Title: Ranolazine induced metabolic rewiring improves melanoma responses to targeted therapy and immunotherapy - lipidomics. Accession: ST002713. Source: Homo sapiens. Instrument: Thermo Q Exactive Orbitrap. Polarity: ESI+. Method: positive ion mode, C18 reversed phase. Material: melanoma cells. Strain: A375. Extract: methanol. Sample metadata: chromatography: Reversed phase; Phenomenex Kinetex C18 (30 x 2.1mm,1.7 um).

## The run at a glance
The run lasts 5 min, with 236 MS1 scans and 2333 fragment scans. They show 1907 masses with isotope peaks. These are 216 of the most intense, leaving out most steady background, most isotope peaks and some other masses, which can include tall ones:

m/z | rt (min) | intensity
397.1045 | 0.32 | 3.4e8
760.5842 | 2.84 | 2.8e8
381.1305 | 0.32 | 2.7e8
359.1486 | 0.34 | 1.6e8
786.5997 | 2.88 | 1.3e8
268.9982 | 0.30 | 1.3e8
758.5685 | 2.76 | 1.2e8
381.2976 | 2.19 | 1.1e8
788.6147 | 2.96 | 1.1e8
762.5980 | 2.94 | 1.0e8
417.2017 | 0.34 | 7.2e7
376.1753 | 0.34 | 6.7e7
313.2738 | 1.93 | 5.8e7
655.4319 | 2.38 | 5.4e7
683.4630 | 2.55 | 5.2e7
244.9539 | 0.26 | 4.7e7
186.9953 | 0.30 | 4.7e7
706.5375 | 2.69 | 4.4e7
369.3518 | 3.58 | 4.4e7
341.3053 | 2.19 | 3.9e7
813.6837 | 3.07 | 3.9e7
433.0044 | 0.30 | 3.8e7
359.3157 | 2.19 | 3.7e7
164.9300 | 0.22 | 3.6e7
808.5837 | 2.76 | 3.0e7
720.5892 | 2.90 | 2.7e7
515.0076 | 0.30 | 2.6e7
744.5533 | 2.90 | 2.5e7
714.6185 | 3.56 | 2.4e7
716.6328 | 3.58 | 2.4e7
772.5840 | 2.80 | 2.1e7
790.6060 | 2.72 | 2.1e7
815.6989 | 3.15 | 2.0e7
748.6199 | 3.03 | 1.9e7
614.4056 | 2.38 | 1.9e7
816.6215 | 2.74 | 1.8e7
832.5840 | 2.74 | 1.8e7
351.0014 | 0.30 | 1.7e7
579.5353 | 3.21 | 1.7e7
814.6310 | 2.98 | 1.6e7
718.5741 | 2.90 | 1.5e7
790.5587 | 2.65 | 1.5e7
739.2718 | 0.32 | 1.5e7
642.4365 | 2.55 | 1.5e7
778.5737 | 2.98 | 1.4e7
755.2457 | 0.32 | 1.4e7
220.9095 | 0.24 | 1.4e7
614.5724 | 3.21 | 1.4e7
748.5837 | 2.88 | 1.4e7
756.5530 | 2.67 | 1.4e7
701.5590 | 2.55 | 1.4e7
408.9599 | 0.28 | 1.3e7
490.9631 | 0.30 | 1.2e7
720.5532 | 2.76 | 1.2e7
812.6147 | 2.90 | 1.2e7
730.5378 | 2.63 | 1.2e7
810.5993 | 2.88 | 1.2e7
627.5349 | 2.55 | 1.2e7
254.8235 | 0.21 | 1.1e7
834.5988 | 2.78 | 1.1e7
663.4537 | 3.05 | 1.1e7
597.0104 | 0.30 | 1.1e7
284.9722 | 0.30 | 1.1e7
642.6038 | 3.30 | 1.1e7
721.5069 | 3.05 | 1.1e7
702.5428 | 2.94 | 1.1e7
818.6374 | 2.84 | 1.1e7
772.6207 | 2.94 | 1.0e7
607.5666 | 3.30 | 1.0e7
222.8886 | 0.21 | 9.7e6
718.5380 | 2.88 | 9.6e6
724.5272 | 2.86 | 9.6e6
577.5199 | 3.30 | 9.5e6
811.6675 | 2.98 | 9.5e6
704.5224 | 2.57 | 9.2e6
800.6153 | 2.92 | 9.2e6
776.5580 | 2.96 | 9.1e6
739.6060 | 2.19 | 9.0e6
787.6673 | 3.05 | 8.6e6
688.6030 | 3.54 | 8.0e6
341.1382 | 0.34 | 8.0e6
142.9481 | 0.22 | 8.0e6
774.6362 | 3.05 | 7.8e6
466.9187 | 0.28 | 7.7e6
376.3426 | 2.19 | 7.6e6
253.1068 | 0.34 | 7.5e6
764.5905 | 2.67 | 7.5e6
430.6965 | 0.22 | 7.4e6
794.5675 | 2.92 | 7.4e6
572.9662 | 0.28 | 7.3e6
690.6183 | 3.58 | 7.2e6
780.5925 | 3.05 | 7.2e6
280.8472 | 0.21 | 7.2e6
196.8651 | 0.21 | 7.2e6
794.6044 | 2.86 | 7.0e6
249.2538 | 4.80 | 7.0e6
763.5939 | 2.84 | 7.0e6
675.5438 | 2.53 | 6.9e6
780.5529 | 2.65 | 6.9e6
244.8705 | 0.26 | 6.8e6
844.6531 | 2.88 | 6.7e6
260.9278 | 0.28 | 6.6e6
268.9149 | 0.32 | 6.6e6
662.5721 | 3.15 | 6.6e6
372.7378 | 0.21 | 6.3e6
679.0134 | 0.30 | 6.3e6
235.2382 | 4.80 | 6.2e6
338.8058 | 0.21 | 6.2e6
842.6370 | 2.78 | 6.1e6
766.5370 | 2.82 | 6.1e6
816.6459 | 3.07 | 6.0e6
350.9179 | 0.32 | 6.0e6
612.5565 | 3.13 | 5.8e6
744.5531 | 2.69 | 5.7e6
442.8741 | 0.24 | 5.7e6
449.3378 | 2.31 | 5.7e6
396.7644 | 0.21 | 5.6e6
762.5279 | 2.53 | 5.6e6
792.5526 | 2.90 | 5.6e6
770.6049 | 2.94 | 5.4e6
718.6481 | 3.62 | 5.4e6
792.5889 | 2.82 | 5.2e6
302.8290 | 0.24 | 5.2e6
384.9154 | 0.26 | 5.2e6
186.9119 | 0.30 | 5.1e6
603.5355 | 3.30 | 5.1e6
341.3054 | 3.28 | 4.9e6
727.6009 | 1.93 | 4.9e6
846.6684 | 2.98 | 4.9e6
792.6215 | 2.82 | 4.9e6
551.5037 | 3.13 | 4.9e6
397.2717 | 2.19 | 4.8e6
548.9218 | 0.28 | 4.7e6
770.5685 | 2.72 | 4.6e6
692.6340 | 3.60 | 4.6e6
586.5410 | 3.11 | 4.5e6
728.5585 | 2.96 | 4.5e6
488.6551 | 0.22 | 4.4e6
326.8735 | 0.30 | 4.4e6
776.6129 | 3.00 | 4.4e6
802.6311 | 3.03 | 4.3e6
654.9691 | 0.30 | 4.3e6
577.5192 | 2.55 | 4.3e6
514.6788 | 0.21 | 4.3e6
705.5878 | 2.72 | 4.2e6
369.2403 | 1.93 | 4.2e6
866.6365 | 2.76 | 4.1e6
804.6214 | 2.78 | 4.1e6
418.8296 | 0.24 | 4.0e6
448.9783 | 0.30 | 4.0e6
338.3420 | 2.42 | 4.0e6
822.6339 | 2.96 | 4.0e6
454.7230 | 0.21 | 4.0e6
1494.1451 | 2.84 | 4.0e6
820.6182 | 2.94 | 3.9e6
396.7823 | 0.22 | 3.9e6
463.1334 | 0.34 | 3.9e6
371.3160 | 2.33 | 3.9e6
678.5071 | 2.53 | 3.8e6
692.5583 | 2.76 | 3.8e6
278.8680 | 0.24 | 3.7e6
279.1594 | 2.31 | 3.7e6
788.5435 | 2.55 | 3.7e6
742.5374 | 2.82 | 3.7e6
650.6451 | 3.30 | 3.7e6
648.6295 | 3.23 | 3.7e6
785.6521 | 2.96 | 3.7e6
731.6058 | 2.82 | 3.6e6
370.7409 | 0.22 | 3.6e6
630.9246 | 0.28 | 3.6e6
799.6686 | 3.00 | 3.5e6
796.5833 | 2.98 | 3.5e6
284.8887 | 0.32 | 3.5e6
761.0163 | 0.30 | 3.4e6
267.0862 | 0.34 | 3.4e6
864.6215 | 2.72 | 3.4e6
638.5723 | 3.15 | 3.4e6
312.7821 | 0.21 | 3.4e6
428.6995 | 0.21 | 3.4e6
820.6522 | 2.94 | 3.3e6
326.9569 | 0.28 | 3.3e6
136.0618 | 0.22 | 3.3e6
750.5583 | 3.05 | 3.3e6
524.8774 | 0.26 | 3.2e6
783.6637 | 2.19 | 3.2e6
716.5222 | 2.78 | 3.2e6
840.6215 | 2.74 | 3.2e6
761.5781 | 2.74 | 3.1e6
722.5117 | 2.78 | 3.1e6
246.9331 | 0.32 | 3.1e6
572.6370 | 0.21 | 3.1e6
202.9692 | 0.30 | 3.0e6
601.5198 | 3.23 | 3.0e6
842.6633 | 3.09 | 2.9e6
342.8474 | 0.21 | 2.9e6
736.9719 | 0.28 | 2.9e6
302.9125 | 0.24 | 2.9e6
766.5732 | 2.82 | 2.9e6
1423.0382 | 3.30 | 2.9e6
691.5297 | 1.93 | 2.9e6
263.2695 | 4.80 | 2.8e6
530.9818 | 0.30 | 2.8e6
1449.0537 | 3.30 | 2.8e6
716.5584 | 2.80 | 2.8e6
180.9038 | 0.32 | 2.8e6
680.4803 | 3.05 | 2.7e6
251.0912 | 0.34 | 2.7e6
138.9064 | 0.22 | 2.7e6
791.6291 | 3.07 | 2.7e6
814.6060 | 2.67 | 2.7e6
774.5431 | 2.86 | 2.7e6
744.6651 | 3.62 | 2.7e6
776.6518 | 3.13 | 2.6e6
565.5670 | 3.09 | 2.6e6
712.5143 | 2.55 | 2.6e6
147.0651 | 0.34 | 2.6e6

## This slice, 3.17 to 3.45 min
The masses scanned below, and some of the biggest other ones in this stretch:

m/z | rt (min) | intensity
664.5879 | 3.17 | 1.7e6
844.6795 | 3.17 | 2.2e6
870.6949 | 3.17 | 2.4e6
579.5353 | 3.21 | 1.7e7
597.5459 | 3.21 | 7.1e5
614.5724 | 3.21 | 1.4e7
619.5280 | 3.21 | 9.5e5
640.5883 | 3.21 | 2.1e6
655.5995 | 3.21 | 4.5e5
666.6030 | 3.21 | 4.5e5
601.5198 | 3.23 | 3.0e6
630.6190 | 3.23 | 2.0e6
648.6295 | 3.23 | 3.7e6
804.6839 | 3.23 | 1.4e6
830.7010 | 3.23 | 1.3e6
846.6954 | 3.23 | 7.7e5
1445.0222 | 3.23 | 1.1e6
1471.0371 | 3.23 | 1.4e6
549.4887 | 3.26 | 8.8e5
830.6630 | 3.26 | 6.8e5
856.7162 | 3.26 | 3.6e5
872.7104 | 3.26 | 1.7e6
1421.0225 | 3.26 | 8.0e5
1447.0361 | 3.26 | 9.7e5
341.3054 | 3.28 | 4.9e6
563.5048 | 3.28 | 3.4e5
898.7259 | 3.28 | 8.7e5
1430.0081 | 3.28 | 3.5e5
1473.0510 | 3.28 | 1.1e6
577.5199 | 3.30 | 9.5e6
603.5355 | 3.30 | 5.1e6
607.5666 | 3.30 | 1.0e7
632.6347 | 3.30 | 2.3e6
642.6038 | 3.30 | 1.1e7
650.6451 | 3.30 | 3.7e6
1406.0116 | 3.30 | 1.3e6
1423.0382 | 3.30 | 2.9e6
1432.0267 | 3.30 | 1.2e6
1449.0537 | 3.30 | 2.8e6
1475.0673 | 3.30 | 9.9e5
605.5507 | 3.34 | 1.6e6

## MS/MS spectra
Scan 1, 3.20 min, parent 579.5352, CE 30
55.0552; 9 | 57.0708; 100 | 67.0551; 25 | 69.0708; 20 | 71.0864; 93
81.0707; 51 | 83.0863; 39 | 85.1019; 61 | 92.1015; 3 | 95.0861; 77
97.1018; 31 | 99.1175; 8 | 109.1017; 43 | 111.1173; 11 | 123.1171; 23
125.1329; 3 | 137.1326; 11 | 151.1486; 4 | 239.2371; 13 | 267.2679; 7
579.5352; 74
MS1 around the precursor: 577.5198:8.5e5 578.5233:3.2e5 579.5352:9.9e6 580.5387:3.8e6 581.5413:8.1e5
The ion is C37H71O4+.
Peaks: 55.0552: C4H7+ | 57.0708: C4H9+ | 67.0551: C5H7+ | 69.0708: C5H9+ | 71.0864: C5H11+ | 81.0707: C6H9+ | 83.0863: C6H11+ | 85.1019: C6H13+ | 95.0861: C7H11+ | 97.1018: C7H13+ | 99.1175: C7H15+ | 109.1017: C8H13+ | 111.1173: C8H15+ | 123.1171: C9H15+ | 137.1326: C10H17+ | 579.5352: C37H71O4+ (precursor)

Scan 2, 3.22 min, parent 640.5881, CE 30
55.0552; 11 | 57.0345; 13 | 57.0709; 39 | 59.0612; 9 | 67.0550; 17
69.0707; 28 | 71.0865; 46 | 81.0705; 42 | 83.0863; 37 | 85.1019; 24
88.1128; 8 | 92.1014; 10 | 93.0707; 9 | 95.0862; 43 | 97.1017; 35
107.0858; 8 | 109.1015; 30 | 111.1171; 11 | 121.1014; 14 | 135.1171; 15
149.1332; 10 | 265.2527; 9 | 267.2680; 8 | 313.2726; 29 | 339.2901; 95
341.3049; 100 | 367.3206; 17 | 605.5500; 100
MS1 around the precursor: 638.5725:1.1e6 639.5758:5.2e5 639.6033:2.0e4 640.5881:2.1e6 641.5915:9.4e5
The fragments point to diacylglycerol: DG 18:0_18:1, C39H74O5, [M+NH4]+.
Peaks: 55.0552: C4H7+ | 57.0345: C3H5O+ | 57.0709: C4H9+ | 67.0550: C5H7+ | 69.0707: C5H9+ | 71.0865: C5H11+ | 81.0705: C6H9+ | 83.0863: C6H11+ | 85.1019: C6H13+ | 88.1128: C5H14N+ | 93.0707: C7H9+ | 95.0862: C7H11+ | 97.1017: C7H13+ | 107.0858: C8H11+ | 109.1015: C8H13+ | 111.1171: C8H15+ | 121.1014: C9H13+ | 135.1171: C10H15+ | 149.1332: C11H17+ | 339.2901: C21H39O3+

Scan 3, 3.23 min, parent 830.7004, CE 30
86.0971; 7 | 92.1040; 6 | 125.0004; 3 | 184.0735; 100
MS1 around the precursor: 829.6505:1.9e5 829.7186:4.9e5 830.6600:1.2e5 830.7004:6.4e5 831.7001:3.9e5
[M+H]+ of PC O-40:1, C48H96NO7P (rule-based lipid annotation).
Peaks: 86.0971: C5H12N+ | 184.0735: C5H15NO4P+

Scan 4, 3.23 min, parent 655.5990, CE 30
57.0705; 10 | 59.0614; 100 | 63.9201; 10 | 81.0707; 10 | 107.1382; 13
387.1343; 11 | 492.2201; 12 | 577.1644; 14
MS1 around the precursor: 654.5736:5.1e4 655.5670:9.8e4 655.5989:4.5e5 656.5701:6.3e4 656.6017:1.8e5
The ion is C39H79N2O5+. Another ion of the same compound would help confirm this.
Peaks: 57.0705: C4H9+ | 59.0614: C2H7N2+ | 81.0707: C6H9+

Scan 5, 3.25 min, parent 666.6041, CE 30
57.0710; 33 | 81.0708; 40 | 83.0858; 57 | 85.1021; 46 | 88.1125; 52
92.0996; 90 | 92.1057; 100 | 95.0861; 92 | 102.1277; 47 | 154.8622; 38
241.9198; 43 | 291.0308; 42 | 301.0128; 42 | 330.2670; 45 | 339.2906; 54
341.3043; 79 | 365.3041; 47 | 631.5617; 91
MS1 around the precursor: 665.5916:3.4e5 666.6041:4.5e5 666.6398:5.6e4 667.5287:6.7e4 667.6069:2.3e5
Tentative composition C41H80NO5+.

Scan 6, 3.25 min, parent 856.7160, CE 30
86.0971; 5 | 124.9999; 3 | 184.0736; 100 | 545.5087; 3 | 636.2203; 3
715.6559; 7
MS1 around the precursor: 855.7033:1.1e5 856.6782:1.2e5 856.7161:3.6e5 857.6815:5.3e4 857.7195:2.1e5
ether phosphatidylcholine; PC O-42:2; C50H98NO7P; [M+H]+.
Peaks: 86.0971: C5H12N+ | 184.0736: C5H15NO4P+

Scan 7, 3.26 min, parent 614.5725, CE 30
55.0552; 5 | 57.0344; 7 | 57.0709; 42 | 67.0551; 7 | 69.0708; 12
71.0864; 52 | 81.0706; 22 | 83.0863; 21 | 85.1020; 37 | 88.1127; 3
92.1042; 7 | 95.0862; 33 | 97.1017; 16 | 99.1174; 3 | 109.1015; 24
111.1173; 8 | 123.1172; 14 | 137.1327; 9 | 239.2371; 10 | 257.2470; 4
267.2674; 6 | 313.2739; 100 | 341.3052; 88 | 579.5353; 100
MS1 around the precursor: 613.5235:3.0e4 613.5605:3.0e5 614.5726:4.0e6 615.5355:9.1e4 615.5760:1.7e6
The fragments point to diacylglycerol: DG 16:0_18:0, C37H72O5, [M+NH4]+.
Peaks: 55.0552: C4H7+ | 57.0344: C3H5O+ | 57.0709: C4H9+ | 67.0551: C5H7+ | 69.0708: C5H9+ | 71.0864: C5H11+ | 81.0706: C6H9+ | 83.0863: C6H11+ | 85.1020: C6H13+ | 95.0862: C7H11+ | 97.1017: C7H13+ | 109.1015: C8H13+ | 111.1173: C8H15+ | 123.1172: C9H15+ | 137.1327: C10H17+

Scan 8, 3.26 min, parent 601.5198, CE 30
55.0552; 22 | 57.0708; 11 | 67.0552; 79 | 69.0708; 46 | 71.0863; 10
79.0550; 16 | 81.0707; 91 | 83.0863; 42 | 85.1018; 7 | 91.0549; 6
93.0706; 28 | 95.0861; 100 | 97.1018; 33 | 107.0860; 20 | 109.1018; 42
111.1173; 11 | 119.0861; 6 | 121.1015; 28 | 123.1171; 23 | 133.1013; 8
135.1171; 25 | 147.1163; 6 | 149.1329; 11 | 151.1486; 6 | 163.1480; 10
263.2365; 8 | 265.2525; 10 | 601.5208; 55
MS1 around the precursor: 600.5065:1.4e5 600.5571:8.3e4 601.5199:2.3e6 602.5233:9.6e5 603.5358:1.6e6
The ion is C39H69O4+.
Peaks: 55.0552: C4H7+ | 57.0708: C4H9+ | 67.0552: C5H7+ | 69.0708: C5H9+ | 71.0863: C5H11+ | 79.0550: C6H7+ | 81.0707: C6H9+ | 83.0863: C6H11+ | 85.1018: C6H13+ | 91.0549: C7H7+ | 93.0706: C7H9+ | 95.0861: C7H11+ | 97.1018: C7H13+ | 107.0860: C8H11+ | 109.1018: C8H13+ | 111.1173: C8H15+ | 119.0861: C9H11+ | 121.1015: C9H13+ | 123.1171: C9H15+ | 133.1013: C10H13+ | 135.1171: C10H15+ | 149.1329: C11H17+ | 151.1486: C11H19+ | 601.5208: C39H69O4+ (precursor)

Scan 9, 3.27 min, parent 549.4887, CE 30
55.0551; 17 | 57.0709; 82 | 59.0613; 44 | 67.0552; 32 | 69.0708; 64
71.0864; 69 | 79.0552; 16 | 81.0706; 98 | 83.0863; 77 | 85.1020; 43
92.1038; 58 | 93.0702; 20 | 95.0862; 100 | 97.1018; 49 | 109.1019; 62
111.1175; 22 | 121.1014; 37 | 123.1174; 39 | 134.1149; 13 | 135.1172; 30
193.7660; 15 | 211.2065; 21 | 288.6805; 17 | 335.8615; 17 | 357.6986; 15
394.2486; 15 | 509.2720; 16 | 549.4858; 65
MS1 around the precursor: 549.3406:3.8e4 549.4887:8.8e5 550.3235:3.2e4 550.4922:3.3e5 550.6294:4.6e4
By mass alone: 135.1172 C10H15+, 123.1174 C9H15+, 121.1014 C9H13+, 111.1175 C8H15+, 109.1019 C8H13+, 97.1018 C7H13+, 95.0862 C7H11+, 93.0702 C7H9+, 85.1020 C6H13+, 83.0863 C6H11+, 81.0706 C6H9+, 79.0552 C6H7+, 71.0864 C5H11+, 69.0708 C5H9+, 67.0552 C5H7+, 59.0613 C2H7N2+, 55.0551 C4H7+.

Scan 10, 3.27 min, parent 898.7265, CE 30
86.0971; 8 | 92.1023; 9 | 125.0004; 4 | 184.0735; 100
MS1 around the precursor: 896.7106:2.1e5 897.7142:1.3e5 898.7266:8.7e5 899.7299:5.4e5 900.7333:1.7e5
Lipid: PC 44:2 (C52H100NO8P, [M+H]+).
Peaks: 86.0971: C5H12N+ | 125.0004: C2H6O4P+ | 184.0735: C5H15NO4P+

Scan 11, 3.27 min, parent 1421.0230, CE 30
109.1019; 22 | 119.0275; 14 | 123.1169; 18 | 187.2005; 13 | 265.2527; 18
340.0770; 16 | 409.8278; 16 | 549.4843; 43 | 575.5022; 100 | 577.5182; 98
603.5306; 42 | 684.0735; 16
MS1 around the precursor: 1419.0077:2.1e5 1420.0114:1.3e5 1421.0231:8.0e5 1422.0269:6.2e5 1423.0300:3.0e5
The ion is C77H148NO17P2+. Some main peaks are unassigned, so the spectrum may be mixed.

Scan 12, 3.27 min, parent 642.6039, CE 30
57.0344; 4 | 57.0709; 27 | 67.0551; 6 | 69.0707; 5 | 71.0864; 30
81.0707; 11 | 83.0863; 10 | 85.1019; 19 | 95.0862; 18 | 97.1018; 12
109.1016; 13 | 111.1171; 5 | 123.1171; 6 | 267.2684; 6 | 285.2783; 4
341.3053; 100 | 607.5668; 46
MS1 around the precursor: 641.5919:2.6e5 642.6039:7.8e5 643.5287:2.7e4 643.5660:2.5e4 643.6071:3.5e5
Level 3: DG 18:0_18:0 | C39H76O5 | [M+NH4]+.
Peaks: 57.0709: C4H9+ | 67.0551: C5H7+ | 69.0707: C5H9+ | 71.0864: C5H11+ | 81.0707: C6H9+ | 83.0863: C6H11+ | 85.1019: C6H13+ | 95.0862: C7H11+ | 97.1018: C7H13+ | 109.1016: C8H13+ | 111.1171: C8H15+ | 123.1171: C9H15+

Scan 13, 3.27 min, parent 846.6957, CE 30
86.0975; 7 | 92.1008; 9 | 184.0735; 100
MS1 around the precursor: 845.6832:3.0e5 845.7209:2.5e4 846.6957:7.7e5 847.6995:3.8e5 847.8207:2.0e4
Lipid: PC 40:0 (C48H96NO8P, [M+H]+).
Peaks: 86.0975: C5H12N+ | 184.0735: C5H15NO4P+

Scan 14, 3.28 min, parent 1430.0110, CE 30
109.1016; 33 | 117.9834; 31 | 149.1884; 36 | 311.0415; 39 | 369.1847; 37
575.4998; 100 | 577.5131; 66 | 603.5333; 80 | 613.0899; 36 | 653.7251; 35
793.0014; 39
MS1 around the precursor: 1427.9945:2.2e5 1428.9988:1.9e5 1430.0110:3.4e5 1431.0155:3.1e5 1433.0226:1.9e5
Tentative composition C79H147O17P2+. Some main peaks are unassigned, so the spectrum may be mixed.

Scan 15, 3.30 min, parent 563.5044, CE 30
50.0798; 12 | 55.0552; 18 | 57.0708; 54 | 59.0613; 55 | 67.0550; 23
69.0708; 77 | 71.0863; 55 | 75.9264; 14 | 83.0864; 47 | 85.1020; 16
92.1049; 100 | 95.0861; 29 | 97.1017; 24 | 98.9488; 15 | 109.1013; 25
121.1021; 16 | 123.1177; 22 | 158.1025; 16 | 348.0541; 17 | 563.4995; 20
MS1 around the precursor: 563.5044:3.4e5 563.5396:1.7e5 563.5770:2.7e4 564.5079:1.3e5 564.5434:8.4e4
The ion is C36H67O4+. Class: Glycerolipids. A better scan would help confirm this.
Peaks: 55.0552: C4H7+ | 57.0708: C4H9+ | 67.0550: C5H7+ | 69.0708: C5H9+ | 71.0863: C5H11+ | 83.0864: C6H11+ | 85.1020: C6H13+ | 95.0861: C7H11+ | 97.1017: C7H13+ | 109.1013: C8H13+ | 121.1021: C9H13+ | 123.1177: C9H15+

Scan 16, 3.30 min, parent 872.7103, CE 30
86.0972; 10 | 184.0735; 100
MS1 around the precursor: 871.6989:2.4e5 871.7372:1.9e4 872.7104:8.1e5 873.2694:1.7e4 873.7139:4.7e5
phosphatidylcholine; PC 42:1; C50H98NO8P; [M+H]+.
Peaks: 86.0972: C5H12N+ | 184.0735: C5H15NO4P+

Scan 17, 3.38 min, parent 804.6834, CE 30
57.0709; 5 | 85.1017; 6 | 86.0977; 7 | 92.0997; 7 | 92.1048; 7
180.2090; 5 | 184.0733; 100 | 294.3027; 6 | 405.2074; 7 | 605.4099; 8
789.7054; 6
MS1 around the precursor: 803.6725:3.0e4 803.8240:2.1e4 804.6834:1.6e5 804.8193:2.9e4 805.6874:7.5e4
Lipid: PC O-38:0 (C46H94NO7P, [M+H]+).
Peaks: 57.0709: C4H9+ | 85.1017: C6H13+ | 86.0977: C5H12N+

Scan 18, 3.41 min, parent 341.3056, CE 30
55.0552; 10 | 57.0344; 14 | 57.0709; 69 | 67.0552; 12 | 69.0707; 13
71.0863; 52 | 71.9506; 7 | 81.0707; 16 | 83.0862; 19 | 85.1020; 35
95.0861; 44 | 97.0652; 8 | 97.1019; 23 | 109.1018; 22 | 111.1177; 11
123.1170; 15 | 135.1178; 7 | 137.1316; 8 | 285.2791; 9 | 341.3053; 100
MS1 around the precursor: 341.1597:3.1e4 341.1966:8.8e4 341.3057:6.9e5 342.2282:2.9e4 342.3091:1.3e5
The ion is C21H41O3+. May be an in-source fragment.
Peaks: 55.0552: C4H7+ | 57.0344: C3H5O+ | 57.0709: C4H9+ | 67.0552: C5H7+ | 69.0707: C5H9+ | 71.0863: C5H11+ | 81.0707: C6H9+ | 83.0862: C6H11+ | 85.1020: C6H13+ | 95.0861: C7H11+ | 97.0652: C6H9O+ | 97.1019: C7H13+ | 109.1018: C8H13+ | 111.1177: C8H15+ | 123.1170: C9H15+ | 135.1178: C10H15+ | 341.3053: C21H41O3+ (precursor)

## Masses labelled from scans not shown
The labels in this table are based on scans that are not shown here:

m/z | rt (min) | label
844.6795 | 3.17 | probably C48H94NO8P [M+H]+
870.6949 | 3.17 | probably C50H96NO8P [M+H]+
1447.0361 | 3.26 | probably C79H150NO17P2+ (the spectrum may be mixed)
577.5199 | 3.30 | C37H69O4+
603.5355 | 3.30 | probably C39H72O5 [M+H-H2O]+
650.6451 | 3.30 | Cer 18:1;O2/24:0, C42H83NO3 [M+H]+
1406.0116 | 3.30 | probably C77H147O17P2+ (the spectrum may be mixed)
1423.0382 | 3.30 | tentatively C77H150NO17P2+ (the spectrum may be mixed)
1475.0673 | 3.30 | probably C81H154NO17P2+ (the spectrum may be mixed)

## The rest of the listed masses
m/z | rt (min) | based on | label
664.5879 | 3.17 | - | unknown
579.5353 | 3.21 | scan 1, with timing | probably [M+H-H2O]+ of the molecule that gives 614.5724 (DG 16:0_18:0)
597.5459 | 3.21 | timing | probably [M+H]+ of the molecule that gives 614.5724 (DG 16:0_18:0)
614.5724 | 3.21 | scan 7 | DG 16:0_18:0, C37H72O5 [M+NH4]+
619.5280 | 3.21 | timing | probably [M+Na]+ of the molecule that gives 614.5724 (DG 16:0_18:0)
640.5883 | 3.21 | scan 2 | DG 18:0_18:1, C39H74O5 [M+NH4]+
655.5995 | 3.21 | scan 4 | probably C39H79N2O5+
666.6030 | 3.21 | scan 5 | tentatively C41H80NO5+
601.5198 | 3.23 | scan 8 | C39H69O4+
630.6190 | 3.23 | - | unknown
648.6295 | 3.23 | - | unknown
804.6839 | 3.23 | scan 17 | PC O-38:0, C46H94NO7P [M+H]+
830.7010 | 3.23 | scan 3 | PC O-40:1, C48H96NO7P [M+H]+
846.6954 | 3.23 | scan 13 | PC 40:0, C48H96NO8P [M+H]+
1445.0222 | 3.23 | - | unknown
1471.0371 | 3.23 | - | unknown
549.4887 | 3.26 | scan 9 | unknown
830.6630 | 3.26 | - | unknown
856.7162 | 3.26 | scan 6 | PC O-42:2, C50H98NO7P [M+H]+
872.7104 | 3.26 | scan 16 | PC 42:1, C50H98NO8P [M+H]+
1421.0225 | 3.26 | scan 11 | probably C77H148NO17P2+ (the spectrum may be mixed)
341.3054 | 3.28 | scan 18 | C21H41O3+
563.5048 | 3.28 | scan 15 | probably C36H67O4+
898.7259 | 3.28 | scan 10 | PC 44:2, C52H100NO8P [M+H]+
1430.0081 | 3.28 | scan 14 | tentatively C79H147O17P2+ (the spectrum may be mixed)
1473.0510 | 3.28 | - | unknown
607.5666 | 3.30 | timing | probably [M+H-H2O]+ of the molecule that gives 642.6038 (DG 18:0_18:0)
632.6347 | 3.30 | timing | probably [M+H-H2O]+ of the molecule that gives 650.6451 (Cer 18:1;O2/24:0)
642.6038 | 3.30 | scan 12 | DG 18:0_18:0, C39H76O5 [M+NH4]+
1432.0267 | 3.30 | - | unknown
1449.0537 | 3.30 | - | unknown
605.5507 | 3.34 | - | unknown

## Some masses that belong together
- At 3.21 min, 4 masses probably come from one molecule, DG 16:0_18:0 (C37H72O5): 614.5724 [M+NH4]+, 597.5459 [M+H]+, 619.5280 [M+Na]+ and 579.5353 [M+H-H2O]+.
- At 3.30 min, 2 masses probably come from one molecule, DG 18:0_18:0 (C39H76O5): 642.6038 [M+NH4]+ and 607.5666 [M+H-H2O]+.
- At 3.30 min, 2 masses probably come from one molecule, Cer 18:1;O2/24:0 (C42H83NO3): 650.6451 [M+H]+ and 632.6347 [M+H-H2O]+.